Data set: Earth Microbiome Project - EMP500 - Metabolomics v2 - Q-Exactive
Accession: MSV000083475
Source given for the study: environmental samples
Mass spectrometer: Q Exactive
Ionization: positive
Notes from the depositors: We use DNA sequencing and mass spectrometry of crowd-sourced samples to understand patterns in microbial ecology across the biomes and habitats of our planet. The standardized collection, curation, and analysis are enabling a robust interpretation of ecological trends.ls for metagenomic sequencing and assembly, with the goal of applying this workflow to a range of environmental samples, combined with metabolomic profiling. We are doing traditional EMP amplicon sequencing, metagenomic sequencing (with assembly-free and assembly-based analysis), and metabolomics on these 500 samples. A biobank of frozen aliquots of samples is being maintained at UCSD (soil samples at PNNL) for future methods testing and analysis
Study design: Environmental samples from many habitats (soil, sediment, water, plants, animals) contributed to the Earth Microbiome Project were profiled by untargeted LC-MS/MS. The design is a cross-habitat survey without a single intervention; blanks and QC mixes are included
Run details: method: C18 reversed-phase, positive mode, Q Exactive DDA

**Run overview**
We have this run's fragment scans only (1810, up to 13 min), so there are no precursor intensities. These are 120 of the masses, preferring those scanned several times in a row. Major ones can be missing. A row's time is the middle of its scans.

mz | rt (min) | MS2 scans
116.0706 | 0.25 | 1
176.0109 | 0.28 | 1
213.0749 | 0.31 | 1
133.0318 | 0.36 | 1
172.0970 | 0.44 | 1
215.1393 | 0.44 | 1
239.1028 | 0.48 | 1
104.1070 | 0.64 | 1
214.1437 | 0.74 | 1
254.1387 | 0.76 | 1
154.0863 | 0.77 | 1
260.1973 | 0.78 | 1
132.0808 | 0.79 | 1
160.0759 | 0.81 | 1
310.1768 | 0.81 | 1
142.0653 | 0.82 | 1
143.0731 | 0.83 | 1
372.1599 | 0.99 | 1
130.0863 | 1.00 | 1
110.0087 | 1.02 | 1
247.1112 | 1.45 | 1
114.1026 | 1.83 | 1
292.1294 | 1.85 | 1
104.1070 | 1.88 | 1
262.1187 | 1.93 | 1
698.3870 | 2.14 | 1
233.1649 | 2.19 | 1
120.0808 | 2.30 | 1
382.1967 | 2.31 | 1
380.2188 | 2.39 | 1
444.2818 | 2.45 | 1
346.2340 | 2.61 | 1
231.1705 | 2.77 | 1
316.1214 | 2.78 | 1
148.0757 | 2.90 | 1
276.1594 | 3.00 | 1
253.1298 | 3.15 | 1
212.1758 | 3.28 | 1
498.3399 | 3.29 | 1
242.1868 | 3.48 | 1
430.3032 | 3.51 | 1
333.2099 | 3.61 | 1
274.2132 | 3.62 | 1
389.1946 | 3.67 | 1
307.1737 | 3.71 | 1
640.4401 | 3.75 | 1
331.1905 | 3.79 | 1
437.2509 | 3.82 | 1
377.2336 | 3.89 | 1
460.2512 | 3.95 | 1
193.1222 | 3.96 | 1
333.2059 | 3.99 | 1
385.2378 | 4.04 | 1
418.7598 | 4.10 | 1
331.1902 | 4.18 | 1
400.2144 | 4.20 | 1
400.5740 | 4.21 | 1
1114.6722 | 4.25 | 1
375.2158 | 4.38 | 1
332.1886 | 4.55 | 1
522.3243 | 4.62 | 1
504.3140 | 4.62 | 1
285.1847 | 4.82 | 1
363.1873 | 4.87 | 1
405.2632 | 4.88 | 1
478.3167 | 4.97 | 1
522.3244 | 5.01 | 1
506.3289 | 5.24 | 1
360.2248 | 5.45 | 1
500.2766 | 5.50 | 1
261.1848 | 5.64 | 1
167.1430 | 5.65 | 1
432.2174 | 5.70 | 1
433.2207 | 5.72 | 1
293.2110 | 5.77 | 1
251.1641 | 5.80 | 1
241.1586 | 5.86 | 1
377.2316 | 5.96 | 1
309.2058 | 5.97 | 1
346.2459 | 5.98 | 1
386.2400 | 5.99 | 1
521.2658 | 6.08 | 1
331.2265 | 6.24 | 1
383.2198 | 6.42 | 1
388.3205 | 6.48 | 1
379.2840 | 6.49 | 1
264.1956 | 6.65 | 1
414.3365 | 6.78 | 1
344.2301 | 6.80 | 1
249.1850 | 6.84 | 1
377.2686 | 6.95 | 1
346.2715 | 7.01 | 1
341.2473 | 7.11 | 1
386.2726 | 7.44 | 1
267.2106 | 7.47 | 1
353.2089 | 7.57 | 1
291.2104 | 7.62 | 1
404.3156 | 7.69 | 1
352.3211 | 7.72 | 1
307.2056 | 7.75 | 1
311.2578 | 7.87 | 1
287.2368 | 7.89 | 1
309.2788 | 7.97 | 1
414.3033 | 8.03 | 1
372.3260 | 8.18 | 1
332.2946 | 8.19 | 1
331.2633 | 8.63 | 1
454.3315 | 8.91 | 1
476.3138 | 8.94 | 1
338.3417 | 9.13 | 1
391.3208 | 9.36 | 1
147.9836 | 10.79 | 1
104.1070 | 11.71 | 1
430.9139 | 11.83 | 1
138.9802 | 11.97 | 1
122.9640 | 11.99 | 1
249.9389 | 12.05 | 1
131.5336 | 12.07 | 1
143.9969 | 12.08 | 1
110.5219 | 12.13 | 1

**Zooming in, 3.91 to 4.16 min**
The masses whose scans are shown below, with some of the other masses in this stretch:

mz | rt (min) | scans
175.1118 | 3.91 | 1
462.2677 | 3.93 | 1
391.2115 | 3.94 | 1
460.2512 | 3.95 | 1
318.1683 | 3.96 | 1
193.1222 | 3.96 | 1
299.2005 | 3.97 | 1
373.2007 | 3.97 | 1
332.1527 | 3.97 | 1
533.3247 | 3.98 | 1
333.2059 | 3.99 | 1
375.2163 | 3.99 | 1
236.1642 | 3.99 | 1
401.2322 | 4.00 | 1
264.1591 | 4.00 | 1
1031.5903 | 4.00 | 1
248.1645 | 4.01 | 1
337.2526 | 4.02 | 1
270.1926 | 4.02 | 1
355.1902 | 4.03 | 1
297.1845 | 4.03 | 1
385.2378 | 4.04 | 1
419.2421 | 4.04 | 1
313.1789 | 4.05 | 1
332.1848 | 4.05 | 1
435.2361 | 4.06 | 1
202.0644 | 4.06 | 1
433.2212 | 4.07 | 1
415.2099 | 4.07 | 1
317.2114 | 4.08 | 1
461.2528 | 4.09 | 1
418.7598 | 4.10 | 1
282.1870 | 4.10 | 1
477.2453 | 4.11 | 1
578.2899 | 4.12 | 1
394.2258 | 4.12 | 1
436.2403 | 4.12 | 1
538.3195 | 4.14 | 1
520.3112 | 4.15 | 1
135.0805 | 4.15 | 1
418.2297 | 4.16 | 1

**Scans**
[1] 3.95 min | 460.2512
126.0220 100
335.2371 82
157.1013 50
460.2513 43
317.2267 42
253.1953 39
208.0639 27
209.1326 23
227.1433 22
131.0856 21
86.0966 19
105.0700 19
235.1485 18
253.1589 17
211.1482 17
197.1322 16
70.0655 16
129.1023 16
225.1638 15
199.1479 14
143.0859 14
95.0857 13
Tentative composition C26H38NO4S+. Estimated probability 0.53.
Peaks: 460.2513 C26H38NO4S+ (precursor) | 335.2371 C24H31O+ loss of C2H7NO3S | 317.2267 C24H29+ | 253.1953 C19H25+ | 253.1589 C18H21O+ | 235.1485 C18H19+ | 227.1433 C16H19O+ | 225.1638 C17H21+ | 211.1482 C16H19+ | 209.1326 C16H17+ | 208.0639 C7H14NO4S+ | 199.1479 C15H19+ | 197.1322 C15H17+ | 157.1013 C12H13+ | 143.0859 C11H11+ | 131.0856 C10H11+ | 126.0220 C2H8NO3S+ | 105.0700 C8H9+ | 95.0857 C7H11+ | 86.0966 C5H12N+ | 70.0655 C4H8N+

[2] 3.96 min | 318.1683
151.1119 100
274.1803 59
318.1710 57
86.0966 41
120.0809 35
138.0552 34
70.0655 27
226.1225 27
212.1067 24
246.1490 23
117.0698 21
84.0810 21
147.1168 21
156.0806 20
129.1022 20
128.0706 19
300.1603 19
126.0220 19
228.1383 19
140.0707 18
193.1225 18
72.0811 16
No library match. Formula: undetermined. Fragments with one fitting formula: 156.0806 C11H10N+, 151.1119 C10H15O+, 147.1168 C11H15+, 140.0707 C7H10NO2+, 138.0552 C7H8NO2+, 129.1022 C6H13N2O+, 128.0706 C6H10NO2+, 120.0809 C8H10N+, 117.0698 C9H9+, 86.0966 C5H12N+, 84.0810 C5H10N+, 72.0811 C4H10N+, 70.0655 C4H8N+. Commonly read as 120.0809 (phenylalanine immonium), 86.0966 (leucine or isoleucine immonium), 84.0810 (lysine or pipecolate immonium), though other structures fit.

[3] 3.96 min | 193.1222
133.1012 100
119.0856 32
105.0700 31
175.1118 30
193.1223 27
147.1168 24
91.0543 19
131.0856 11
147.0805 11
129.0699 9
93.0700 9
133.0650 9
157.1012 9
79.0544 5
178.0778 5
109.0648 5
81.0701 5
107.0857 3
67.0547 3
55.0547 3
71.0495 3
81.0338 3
Composition C12H17O2+; not identified further. Estimated probability 1.00.
Peaks: 193.1223 C12H17O2+ (precursor) | 175.1118 C12H15O+ loss of H2O | 157.1012 C12H13+ loss of 2 H2O | 147.1168 C11H15+ loss of CH2O2 | 147.0805 C10H11O+ loss of C2H6O | 133.1012 C10H13+ loss of C2H4O2 | 133.0650 C9H9O+ loss of C3H8O | 131.0856 C10H11+ loss of C2H6O2 | 129.0699 C10H9+ | 119.0856 C9H11+ loss of C3H6O2 | 109.0648 C7H9O+ loss of C5H8O | 105.0700 C8H9+ loss of C4H8O2 | 93.0700 C7H9+ loss of C5H8O2 | 91.0543 C7H7+ loss of C5H10O2 | 81.0701 C6H9+ loss of C6H8O2 | 79.0544 C6H7+ loss of C6H10O2

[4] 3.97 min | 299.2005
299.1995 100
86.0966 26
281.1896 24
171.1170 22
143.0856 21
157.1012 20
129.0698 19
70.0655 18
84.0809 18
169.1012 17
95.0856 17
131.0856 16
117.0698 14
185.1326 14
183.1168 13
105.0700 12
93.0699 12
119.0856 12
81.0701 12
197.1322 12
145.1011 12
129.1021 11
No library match. Formula: undetermined. Mass differences fit H2O to 281.1896. Fragments with one fitting formula: 171.1170 C13H15+, 169.1012 C13H13+, 157.1012 C12H13+, 145.1011 C11H13+, 143.0856 C11H11+, 131.0856 C10H11+, 129.0698 C10H9+, 119.0856 C9H11+, 117.0698 C9H9+, 105.0700 C8H9+, 95.0856 C7H11+, 93.0699 C7H9+, 86.0966 C5H12N+, 84.0809 C5H10N+, 81.0701 C6H9+, 70.0655 C4H8N+. Commonly read as 86.0966 (leucine or isoleucine immonium), 84.0809 (lysine or pipecolate immonium), 70.0655 (proline immonium), though other structures fit.

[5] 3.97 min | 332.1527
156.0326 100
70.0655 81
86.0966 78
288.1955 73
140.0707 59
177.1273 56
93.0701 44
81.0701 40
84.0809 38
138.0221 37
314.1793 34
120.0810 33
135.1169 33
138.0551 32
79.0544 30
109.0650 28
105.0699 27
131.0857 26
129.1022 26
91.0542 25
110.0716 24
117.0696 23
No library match. Ranked ion formulas (unconfirmed): C15H26NO5S+, score 0.86. The first would be C15H25NO5S as [M+H]+. Assuming C15H26NO5S+: assigned ions: 177.1273 C12H17O+, 156.0326 C3H10NO4S+, 140.0707 C7H10NO2+, 138.0551 C7H8NO2+, 138.0221 C3H8NO3S+, 135.1169 C10H15+, 131.0857 C10H11+, 120.0810 C8H10N+, 117.0696 C9H9+, 109.0650 C7H9O+, 105.0699 C8H9+, 93.0701 C7H9+, 91.0542 C7H7+, 86.0966 C5H12N+, 84.0809 C5H10N+, 81.0701 C6H9+, 79.0544 C6H7+, 70.0655 C4H8N+.

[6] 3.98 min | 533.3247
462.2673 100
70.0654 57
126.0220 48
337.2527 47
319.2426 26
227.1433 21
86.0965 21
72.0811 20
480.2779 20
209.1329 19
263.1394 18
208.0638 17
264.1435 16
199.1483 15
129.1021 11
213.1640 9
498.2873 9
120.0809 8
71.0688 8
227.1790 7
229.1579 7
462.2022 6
Ion C26H49N2O7S+, likely [M+NH4]+ of C26H45NO7S; structure open. Estimated probability 0.94. Likely class: Steroids and steroid derivatives.
Candidates for C26H45NO7S [M+NH4]+, with the chance of each: 13% CC(CCC(=O)NCCS(=O)(=O)O)C1CCC2C3(O)CCC4CC(O)CCC4(C)C3CC(O)C12C | 5% CC1CC(O)CC2CC(O)C3C(CC(O)C4(C)C(C(C)CCC(=O)NCCS(=O)(=O)O)CCC34)C12 | 4% taurohyocholic acid, CC(CCC(=O)NCCS(=O)(=O)O)C1CCC2C3C(O)C(O)C4CC(O)CCC4(C)C3CCC12C | 3% CC(CCC(=O)NCCS(=O)(=O)O)C1CCC2(O)C3C(O)CC4CC(O)CCC4(C)C3CCC12C | 75% none of these
Peaks: 498.2873 C26H44NO6S+ loss of H2O + NH3 | 480.2779 C26H42NO5S+ loss of 2 H2O + NH3 | 462.2673 C26H40NO4S+ | 264.1435 C11H22NO6+ | 263.1394 C14H19N2O3+ | 229.1579 C16H21O+ | 227.1790 C17H23+ | 227.1433 C16H19O+ | 213.1640 C16H21+ | 209.1329 C16H17+ | 208.0638 C7H14NO4S+ | 199.1483 C15H19+ | 129.1021 C6H13N2O+ | 126.0220 C2H8NO3S+ | 120.0809 C8H10N+ | 86.0965 C5H12N+ | 72.0811 C4H10N+ | 70.0654 C4H8N+

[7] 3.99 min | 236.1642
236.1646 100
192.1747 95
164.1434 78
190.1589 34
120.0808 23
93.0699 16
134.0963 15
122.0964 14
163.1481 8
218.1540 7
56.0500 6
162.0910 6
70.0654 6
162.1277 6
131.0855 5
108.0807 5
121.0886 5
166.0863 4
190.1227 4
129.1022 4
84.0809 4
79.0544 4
Composition C14H22NO2+; not identified further. Estimated probability 0.95.
Peaks: 236.1646 C14H22NO2+ (precursor) | 218.1540 C14H20NO+ loss of H2O | 192.1747 C13H22N+ loss of CO2 | 190.1589 C13H20N+ loss of CH2O2 | 190.1227 C12H16NO+ loss of C2H6O | 166.0863 C9H12NO2+ loss of C5H10 | 164.1434 C11H18N+ loss of C3H4O2 | 163.1481 C12H19+ loss of C2H3NO2 | 162.1277 C11H16N+ loss of C3H6O2 | 162.0910 C10H12NO+ loss of C4H10O | 134.0963 C9H12N+ loss of C5H10O2 | 131.0855 C10H11+ loss of C4H11NO2 | 122.0964 C8H12N+ loss of C6H10O2 | 120.0808 C8H10N+ loss of C6H12O2 | 108.0807 C7H10N+ loss of C7H12O2 | 93.0699 C7H9+ loss of C7H13NO2 | 84.0809 C5H10N+ loss of C9H12O2 | 70.0654 C4H8N+ loss of C10H14O2 | 56.0500 C3H6N+ loss of C11H16O2

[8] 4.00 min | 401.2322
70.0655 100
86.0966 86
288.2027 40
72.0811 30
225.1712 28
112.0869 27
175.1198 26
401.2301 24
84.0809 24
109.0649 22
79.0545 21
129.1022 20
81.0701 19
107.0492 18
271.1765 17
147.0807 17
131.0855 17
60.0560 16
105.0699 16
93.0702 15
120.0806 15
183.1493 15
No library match. Ranked ion formulas (unconfirmed): C17H33N6O3S+, score 0.28. Fragments with one fitting formula: 131.0855 C10H11+, 129.1022 C6H13N2O+, 120.0806 C8H10N+, 112.0869 C5H10N3+, 109.0649 C7H9O+, 107.0492 C7H7O+, 105.0699 C8H9+, 93.0702 C7H9+, 86.0966 C5H12N+, 84.0809 C5H10N+, 81.0701 C6H9+, 79.0545 C6H7+, 72.0811 C4H10N+, 70.0655 C4H8N+. Commonly read as 86.0966 (leucine or isoleucine immonium), 84.0809 (lysine or pipecolate immonium), 70.0655 (proline immonium), though other structures fit.

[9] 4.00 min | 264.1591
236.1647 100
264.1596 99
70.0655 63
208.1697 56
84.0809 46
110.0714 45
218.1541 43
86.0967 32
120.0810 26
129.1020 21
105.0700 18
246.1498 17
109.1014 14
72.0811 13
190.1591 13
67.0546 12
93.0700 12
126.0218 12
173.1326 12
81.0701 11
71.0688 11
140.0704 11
Composition C15H22NO3+; not identified further. Estimated probability 0.99.
Peaks: 264.1596 C15H22NO3+ (precursor) | 246.1498 C15H20NO2+ loss of H2O | 236.1647 C14H22NO2+ loss of CO | 218.1541 C14H20NO+ loss of CH2O2 | 208.1697 C13H22NO+ loss of C2O2 | 190.1591 C13H20N+ loss of C2H2O3 | 173.1326 C13H17+ loss of C2H5NO3 | 140.0704 C7H10NO2+ loss of C8H12O | 120.0810 C8H10N+ loss of C7H12O3 | 109.1014 C8H13+ loss of C7H9NO3 | 105.0700 C8H9+ loss of C7H13NO3 | 93.0700 C7H9+ loss of C8H13NO3 | 86.0967 C5H12N+ loss of C10H10O3 | 84.0809 C5H10N+ loss of C10H12O3 | 81.0701 C6H9+ loss of C9H13NO3 | 72.0811 C4H10N+ loss of C11H12O3 | 70.0655 C4H8N+ loss of C11H14O3 | 67.0546 C5H7+ loss of C10H15NO3

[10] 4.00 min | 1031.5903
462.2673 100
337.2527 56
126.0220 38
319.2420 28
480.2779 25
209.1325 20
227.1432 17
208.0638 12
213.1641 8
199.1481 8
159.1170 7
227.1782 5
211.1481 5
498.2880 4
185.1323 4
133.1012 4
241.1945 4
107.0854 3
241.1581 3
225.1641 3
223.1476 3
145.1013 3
Appears at about the same time as scan 6, and the two masses fit one molecule, C26H45NO7S, as [M+NH4]+ there and [2M+H]+ here. That would make the ion C52H91N2O14S2+.
Peaks: 498.2880 C26H44NO6S+ | 480.2779 C26H42NO5S+ | 462.2673 C26H40NO4S+ | 227.1432 C16H19O+ | 213.1641 C16H21+ | 211.1481 C16H19+ | 208.0638 C7H14NO4S+ | 199.1481 C15H19+ | 159.1170 C12H15+ | 126.0220 C2H8NO3S+

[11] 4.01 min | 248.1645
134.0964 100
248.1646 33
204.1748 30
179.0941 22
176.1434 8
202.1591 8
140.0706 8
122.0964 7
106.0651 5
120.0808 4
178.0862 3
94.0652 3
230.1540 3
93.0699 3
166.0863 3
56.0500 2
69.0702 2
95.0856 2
Ion C15H22NO2+, likely [M+H]+ of C15H21NO2; structure open. Estimated probability 0.71.
Peaks: 248.1646 C15H22NO2+ (precursor) | 204.1748 C14H22N+ loss of CO2 | 202.1591 C14H20N+ loss of CH2O2 | 179.0941 C10H13NO2+• | 176.1434 C12H18N+ loss of C3H4O2 | 140.0706 C7H10NO2+ loss of C8H12 | 134.0964 C9H12N+ loss of C6H10O2 | 122.0964 C8H12N+ loss of C7H10O2 | 106.0651 C7H8N+ loss of C8H14O2

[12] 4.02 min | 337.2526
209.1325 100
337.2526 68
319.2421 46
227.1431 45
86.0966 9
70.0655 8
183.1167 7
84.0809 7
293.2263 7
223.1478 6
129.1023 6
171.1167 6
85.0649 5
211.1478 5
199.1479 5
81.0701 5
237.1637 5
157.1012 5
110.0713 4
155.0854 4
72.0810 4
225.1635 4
Tentative composition C24H33O+. Estimated probability 0.84.
Peaks: 337.2526 C24H33O+ (precursor) | 319.2421 C24H31+ loss of H2O | 293.2263 C22H29+ loss of C2H4O | 237.1637 C18H21+ loss of C6H12O | 227.1431 C16H19O+ loss of C8H14 | 223.1478 C17H19+ loss of C7H14O | 211.1478 C16H19+ loss of C8H14O | 209.1325 C16H17+ loss of C8H16O | 199.1479 C15H19+ loss of C9H14O | 183.1167 C14H15+ loss of C10H18O | 171.1167 C13H15+ loss of C11H18O | 157.1012 C12H13+ loss of C12H20O | 85.0649 C5H9O+ | 81.0701 C6H9+

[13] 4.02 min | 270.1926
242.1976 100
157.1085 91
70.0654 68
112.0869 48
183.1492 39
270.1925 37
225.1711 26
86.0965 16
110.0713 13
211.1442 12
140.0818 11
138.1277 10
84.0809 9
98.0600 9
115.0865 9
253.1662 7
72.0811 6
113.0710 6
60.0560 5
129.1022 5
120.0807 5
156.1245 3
Composition C12H24N5O2+; not identified further. Estimated probability 0.99. Likely class: Carboxylic acids and derivatives.
Peaks: 270.1925 C12H24N5O2+ (precursor) | 253.1662 C12H21N4O2+ loss of NH3 | 242.1976 C11H24N5O+ loss of CO | 225.1711 C11H21N4O+ loss of CH3NO | 211.1442 C11H19N2O2+ loss of CH5N3 | 183.1492 C10H19N2O+ loss of C2H5N3O | 157.1085 C6H13N4O+ loss of C6H11NO | 140.0818 C6H10N3O+ loss of C6H14N2O | 138.1277 C9H16N+ loss of C3H8N4O2 | 129.1022 C6H13N2O+ loss of C6H11N3O | 120.0807 C8H10N+ loss of C4H14N4O2 | 115.0865 C5H11N2O+ loss of C7H13N3O | 113.0710 C5H9N2O+ loss of C7H15N3O | 112.0869 C5H10N3+ loss of C7H14N2O2 | 110.0713 C5H8N3+ loss of C7H16N2O2 | 98.0600 C5H8NO+ loss of C7H16N4O | 86.0965 C5H12N+ loss of C7H12N4O2 | 84.0809 C5H10N+ loss of C7H14N4O2 | 72.0811 C4H10N+ loss of C8H14N4O2 | 70.0654 C4H8N+

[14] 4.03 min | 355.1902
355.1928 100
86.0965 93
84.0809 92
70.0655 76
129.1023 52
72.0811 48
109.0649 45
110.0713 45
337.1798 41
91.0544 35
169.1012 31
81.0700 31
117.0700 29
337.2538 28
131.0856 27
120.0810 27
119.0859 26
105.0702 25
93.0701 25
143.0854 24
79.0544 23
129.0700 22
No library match. Formula: undetermined. Mass differences fit H2O to 337.1798. Fragments with one fitting formula: 169.1012 C13H13+, 143.0854 C11H11+, 131.0856 C10H11+, 129.1023 C6H13N2O+, 129.0700 C10H9+, 120.0810 C8H10N+, 119.0859 C9H11+, 117.0700 C9H9+, 110.0713 C5H8N3+, 109.0649 C7H9O+, 105.0702 C8H9+, 93.0701 C7H9+, 91.0544 C7H7+, 86.0965 C5H12N+, 84.0809 C5H10N+, 81.0700 C6H9+, 79.0544 C6H7+, 72.0811 C4H10N+, 70.0655 C4H8N+. Commonly read as 120.0810 (phenylalanine immonium), 110.0713 (histidine immonium), 91.0544 (benzyl or tropylium), though other structures fit.

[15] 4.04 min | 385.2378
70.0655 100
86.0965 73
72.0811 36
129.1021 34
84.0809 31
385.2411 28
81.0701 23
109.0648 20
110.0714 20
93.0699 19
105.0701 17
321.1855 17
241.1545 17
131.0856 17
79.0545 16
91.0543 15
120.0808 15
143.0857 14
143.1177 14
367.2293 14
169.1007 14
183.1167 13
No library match. Ranked ion formulas (unconfirmed): C17H33N6O2S+, score 0.77. The first would be C17H32N6O2S as [M+H]+. Assuming C17H33N6O2S+: assigned ions: 321.1855 C15H25N6S+, 169.1007 C13H13+, 143.1177 C7H15N2O+, 143.0857 C11H11+, 131.0856 C10H11+, 129.1021 C6H13N2O+, 120.0808 C8H10N+, 110.0714 C5H8N3+, 109.0648 C7H9O+, 105.0701 C8H9+, 93.0699 C7H9+, 91.0543 C7H7+, 86.0965 C5H12N+, 84.0809 C5H10N+, 81.0701 C6H9+, 79.0545 C6H7+, 72.0811 C4H10N+, 70.0655 C4H8N+.

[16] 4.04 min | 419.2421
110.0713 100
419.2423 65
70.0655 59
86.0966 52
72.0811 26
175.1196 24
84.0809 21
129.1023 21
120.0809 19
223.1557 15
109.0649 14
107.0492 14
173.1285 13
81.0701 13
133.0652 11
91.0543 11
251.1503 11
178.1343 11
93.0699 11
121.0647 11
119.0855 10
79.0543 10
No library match. Formula: undetermined. Fragments with one fitting formula: 173.1285 C8H17N2O2+, 129.1023 C6H13N2O+, 121.0647 C8H9O+, 120.0809 C8H10N+, 119.0855 C9H11+, 110.0713 C5H8N3+, 109.0649 C7H9O+, 107.0492 C7H7O+, 93.0699 C7H9+, 91.0543 C7H7+, 86.0966 C5H12N+, 84.0809 C5H10N+, 81.0701 C6H9+, 79.0543 C6H7+, 72.0811 C4H10N+, 70.0655 C4H8N+. Commonly read as 120.0809 (phenylalanine immonium), 110.0713 (histidine immonium), 86.0966 (leucine or isoleucine immonium), though other structures fit.

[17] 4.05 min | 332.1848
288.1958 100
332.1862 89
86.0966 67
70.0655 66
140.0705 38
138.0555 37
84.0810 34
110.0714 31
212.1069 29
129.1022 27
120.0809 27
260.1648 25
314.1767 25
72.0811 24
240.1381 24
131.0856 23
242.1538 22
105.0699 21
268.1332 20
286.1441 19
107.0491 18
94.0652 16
Tentative composition C19H26NO4+. Estimated probability 0.52.
Peaks: 332.1862 C19H26NO4+ (precursor) | 288.1958 C18H26NO2+ loss of CO2 | 286.1441 C17H20NO3+ loss of C2H6O | 268.1332 C17H18NO2+ | 260.1648 C16H22NO2+ loss of C3H4O2 | 242.1538 C16H20NO+ loss of C3H6O3 | 240.1381 C16H18NO+ loss of C3H8O3 | 212.1069 C14H14NO+ loss of C5H12O3 | 140.0705 C7H10NO2+ loss of C12H16O2 | 138.0555 C7H8NO2+ loss of C12H18O2 | 131.0856 C10H11+ | 120.0809 C8H10N+ | 107.0491 C7H7O+ | 105.0699 C8H9+ | 94.0652 C6H8N+ | 86.0966 C5H12N+ | 84.0810 C5H10N+ | 72.0811 C4H10N+ | 70.0655 C4H8N+

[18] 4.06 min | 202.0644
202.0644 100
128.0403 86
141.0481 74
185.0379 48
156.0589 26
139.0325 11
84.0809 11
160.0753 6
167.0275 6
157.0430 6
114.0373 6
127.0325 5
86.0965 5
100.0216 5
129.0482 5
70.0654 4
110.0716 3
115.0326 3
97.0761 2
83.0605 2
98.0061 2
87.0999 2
Composition C7H12N3O2S+; not identified further. Estimated probability 1.00. Likely class: Carboxylic acids and derivatives.
Peaks: 202.0644 C7H12N3O2S+ (precursor) | 185.0379 C7H9N2O2S+ loss of NH3 | 167.0275 C7H7N2OS+ loss of H2O + NH3 | 157.0430 C6H9N2OS+ loss of CH3NO | 156.0589 C6H10N3S+ loss of CH2O2 | 141.0481 C6H9N2S+ loss of CH3NO2 | 139.0325 C6H7N2S+ loss of CH5NO2 | 129.0482 C5H9N2S+ loss of C2H3NO2 | 127.0325 C5H7N2S+ loss of C2H5NO2 | 114.0373 C5H8NS+ loss of C2H4N2O2 | 100.0216 C4H6NS+ loss of C3H6N2O2 | 86.0965 C5H12N+ loss of C2N2O2S | 84.0809 C5H10N+ loss of C2H2N2O2S | 70.0654 C4H8N+ loss of C3H4N2O2S

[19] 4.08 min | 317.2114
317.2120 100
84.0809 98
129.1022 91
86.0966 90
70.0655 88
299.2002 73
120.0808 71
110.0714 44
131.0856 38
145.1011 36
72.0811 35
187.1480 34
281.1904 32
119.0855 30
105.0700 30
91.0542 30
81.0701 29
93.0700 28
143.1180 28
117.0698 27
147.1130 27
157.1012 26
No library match. Formula: undetermined. Mass differences fit H2O to 299.2002, 2 H2O to 281.1904. Fragments with one fitting formula: 157.1012 C12H13+, 145.1011 C11H13+, 143.1180 C7H15N2O+, 131.0856 C10H11+, 129.1022 C6H13N2O+, 119.0855 C9H11+, 117.0698 C9H9+, 110.0714 C5H8N3+, 105.0700 C8H9+, 93.0700 C7H9+, 91.0542 C7H7+, 86.0966 C5H12N+, 84.0809 C5H10N+, 81.0701 C6H9+, 72.0811 C4H10N+, 70.0655 C4H8N+. Commonly read as 110.0714 (histidine immonium), 91.0542 (benzyl or tropylium), 86.0966 (leucine or isoleucine immonium), though other structures fit.

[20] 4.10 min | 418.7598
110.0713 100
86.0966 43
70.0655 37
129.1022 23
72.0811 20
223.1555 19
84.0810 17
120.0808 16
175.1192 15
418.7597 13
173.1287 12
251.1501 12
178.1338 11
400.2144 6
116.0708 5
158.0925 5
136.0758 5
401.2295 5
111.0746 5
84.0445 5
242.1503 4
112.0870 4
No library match. Formula: undetermined. Fragments with one fitting formula: 173.1287 C8H17N2O2+, 129.1022 C6H13N2O+, 120.0808 C8H10N+, 116.0708 C5H10NO2+, 110.0713 C5H8N3+, 86.0966 C5H12N+, 84.0810 C5H10N+, 72.0811 C4H10N+, 70.0655 C4H8N+. Commonly read as 120.0808 (phenylalanine immonium), 110.0713 (histidine immonium), 86.0966 (leucine or isoleucine immonium), though other structures fit.

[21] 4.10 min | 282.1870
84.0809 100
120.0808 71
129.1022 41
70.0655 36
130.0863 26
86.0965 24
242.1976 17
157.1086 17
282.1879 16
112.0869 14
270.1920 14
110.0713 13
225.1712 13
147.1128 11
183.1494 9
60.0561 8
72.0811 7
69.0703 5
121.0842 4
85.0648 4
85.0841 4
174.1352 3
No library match. Formula: undetermined. Fragments with one fitting formula: 120.0808 C8H10N+, 86.0965 C5H12N+, 84.0809 C5H10N+, 72.0811 C4H10N+, 70.0655 C4H8N+, 69.0703 C5H9+. Commonly read as 120.0808 (phenylalanine immonium), 86.0965 (leucine or isoleucine immonium), 84.0809 (lysine or pipecolate immonium), though other structures fit.

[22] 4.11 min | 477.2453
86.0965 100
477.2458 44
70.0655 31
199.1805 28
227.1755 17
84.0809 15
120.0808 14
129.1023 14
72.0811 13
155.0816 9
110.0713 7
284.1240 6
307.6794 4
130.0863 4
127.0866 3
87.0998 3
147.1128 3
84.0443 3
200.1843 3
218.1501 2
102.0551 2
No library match. Ranked ion formulas (unconfirmed): C22H33N6O6+, score 0.34. Fragments with one fitting formula: 155.0816 C7H11N2O2+, 129.1023 C6H13N2O+, 120.0808 C8H10N+, 110.0713 C5H8N3+, 86.0965 C5H12N+, 84.0809 C5H10N+, 72.0811 C4H10N+, 70.0655 C4H8N+. Commonly read as 86.0965 (leucine or isoleucine immonium), 70.0655 (proline immonium), though other structures fit.

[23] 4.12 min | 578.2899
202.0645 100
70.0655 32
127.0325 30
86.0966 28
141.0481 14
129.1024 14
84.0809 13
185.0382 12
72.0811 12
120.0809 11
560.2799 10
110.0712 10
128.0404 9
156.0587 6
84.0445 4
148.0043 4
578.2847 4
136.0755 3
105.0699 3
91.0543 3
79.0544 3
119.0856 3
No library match. Ranked ion formulas (unconfirmed): C29H44N3O7S+, score 0.52. The first would be C29H43N3O7S as [M+H]+. Assuming C29H44N3O7S+: assigned ions: 560.2799 C29H42N3O6S+, 156.0587 C6H10N3S+, 141.0481 C6H9N2S+, 129.1024 C6H13N2O+, 127.0325 C5H7N2S+, 120.0809 C8H10N+, 110.0712 C5H8N3+, 86.0966 C5H12N+, 84.0809 C5H10N+, 84.0445 C4H6NO+, 72.0811 C4H10N+, 70.0655 C4H8N+. Mass differences fit H2O to 560.2799.

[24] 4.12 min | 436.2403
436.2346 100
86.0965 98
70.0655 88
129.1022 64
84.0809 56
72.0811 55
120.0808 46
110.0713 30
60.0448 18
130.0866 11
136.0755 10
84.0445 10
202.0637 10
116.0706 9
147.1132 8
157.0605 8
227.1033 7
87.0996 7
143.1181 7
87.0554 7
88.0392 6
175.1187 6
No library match. Ranked ion formulas (unconfirmed): C17H34N5O8+, score 0.23. Fragments with one fitting formula: 157.0605 C6H9N2O3+, 147.1132 C6H15N2O2+, 143.1181 C7H15N2O+, 136.0755 C8H10NO+, 130.0866 C6H12NO2+, 129.1022 C6H13N2O+, 120.0808 C8H10N+, 116.0706 C5H10NO2+, 110.0713 C5H8N3+, 88.0392 C3H6NO2+, 87.0554 C3H7N2O+, 86.0965 C5H12N+, 84.0809 C5H10N+, 84.0445 C4H6NO+, 72.0811 C4H10N+, 70.0655 C4H8N+, 60.0448 C2H6NO+. Commonly read as 120.0808 (phenylalanine immonium), 110.0713 (histidine immonium), 86.0965 (leucine or isoleucine immonium), though other structures fit.

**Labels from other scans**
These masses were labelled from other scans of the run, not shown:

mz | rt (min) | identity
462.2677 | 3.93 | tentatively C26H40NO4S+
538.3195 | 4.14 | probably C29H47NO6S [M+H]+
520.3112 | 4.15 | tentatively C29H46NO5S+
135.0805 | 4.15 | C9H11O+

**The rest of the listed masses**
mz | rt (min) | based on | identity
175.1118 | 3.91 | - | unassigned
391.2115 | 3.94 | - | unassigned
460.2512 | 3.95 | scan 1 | tentatively C26H38NO4S+
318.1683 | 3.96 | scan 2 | unassigned
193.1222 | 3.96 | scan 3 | C12H17O2+
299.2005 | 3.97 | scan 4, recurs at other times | unassigned (perhaps background, or a peak's tail)
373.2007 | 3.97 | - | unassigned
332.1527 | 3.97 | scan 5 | unassigned
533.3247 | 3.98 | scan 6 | probably C26H45NO7S [M+NH4]+
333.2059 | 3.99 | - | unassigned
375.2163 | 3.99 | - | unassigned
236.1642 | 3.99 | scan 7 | C14H22NO2+
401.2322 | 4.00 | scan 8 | unassigned
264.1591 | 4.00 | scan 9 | C15H22NO3+
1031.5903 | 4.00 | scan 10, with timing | probably [2M+H]+ of the molecule that gives 533.3247 (C26H45NO7S)
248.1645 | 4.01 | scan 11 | probably C15H21NO2 [M+H]+
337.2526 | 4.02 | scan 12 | tentatively C24H33O+
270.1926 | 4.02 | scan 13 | C12H24N5O2+
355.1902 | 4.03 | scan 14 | unassigned
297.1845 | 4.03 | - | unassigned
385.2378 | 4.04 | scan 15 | unassigned
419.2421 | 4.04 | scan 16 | unassigned
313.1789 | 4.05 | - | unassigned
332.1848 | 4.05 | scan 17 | tentatively C19H26NO4+
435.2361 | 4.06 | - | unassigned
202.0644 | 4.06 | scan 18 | C7H12N3O2S+
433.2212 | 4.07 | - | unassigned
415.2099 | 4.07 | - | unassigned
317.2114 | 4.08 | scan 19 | unassigned
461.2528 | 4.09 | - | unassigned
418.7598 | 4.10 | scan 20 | unassigned
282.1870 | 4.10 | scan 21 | unassigned
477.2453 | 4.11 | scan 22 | unassigned
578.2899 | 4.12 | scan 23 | unassigned
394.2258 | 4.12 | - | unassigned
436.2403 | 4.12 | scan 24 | unassigned
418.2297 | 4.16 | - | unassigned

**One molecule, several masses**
- At 3.98 min, 2 masses probably come from one molecule, C26H45NO7S: 533.3247 [M+NH4]+ and 1031.5903 [2M+H]+.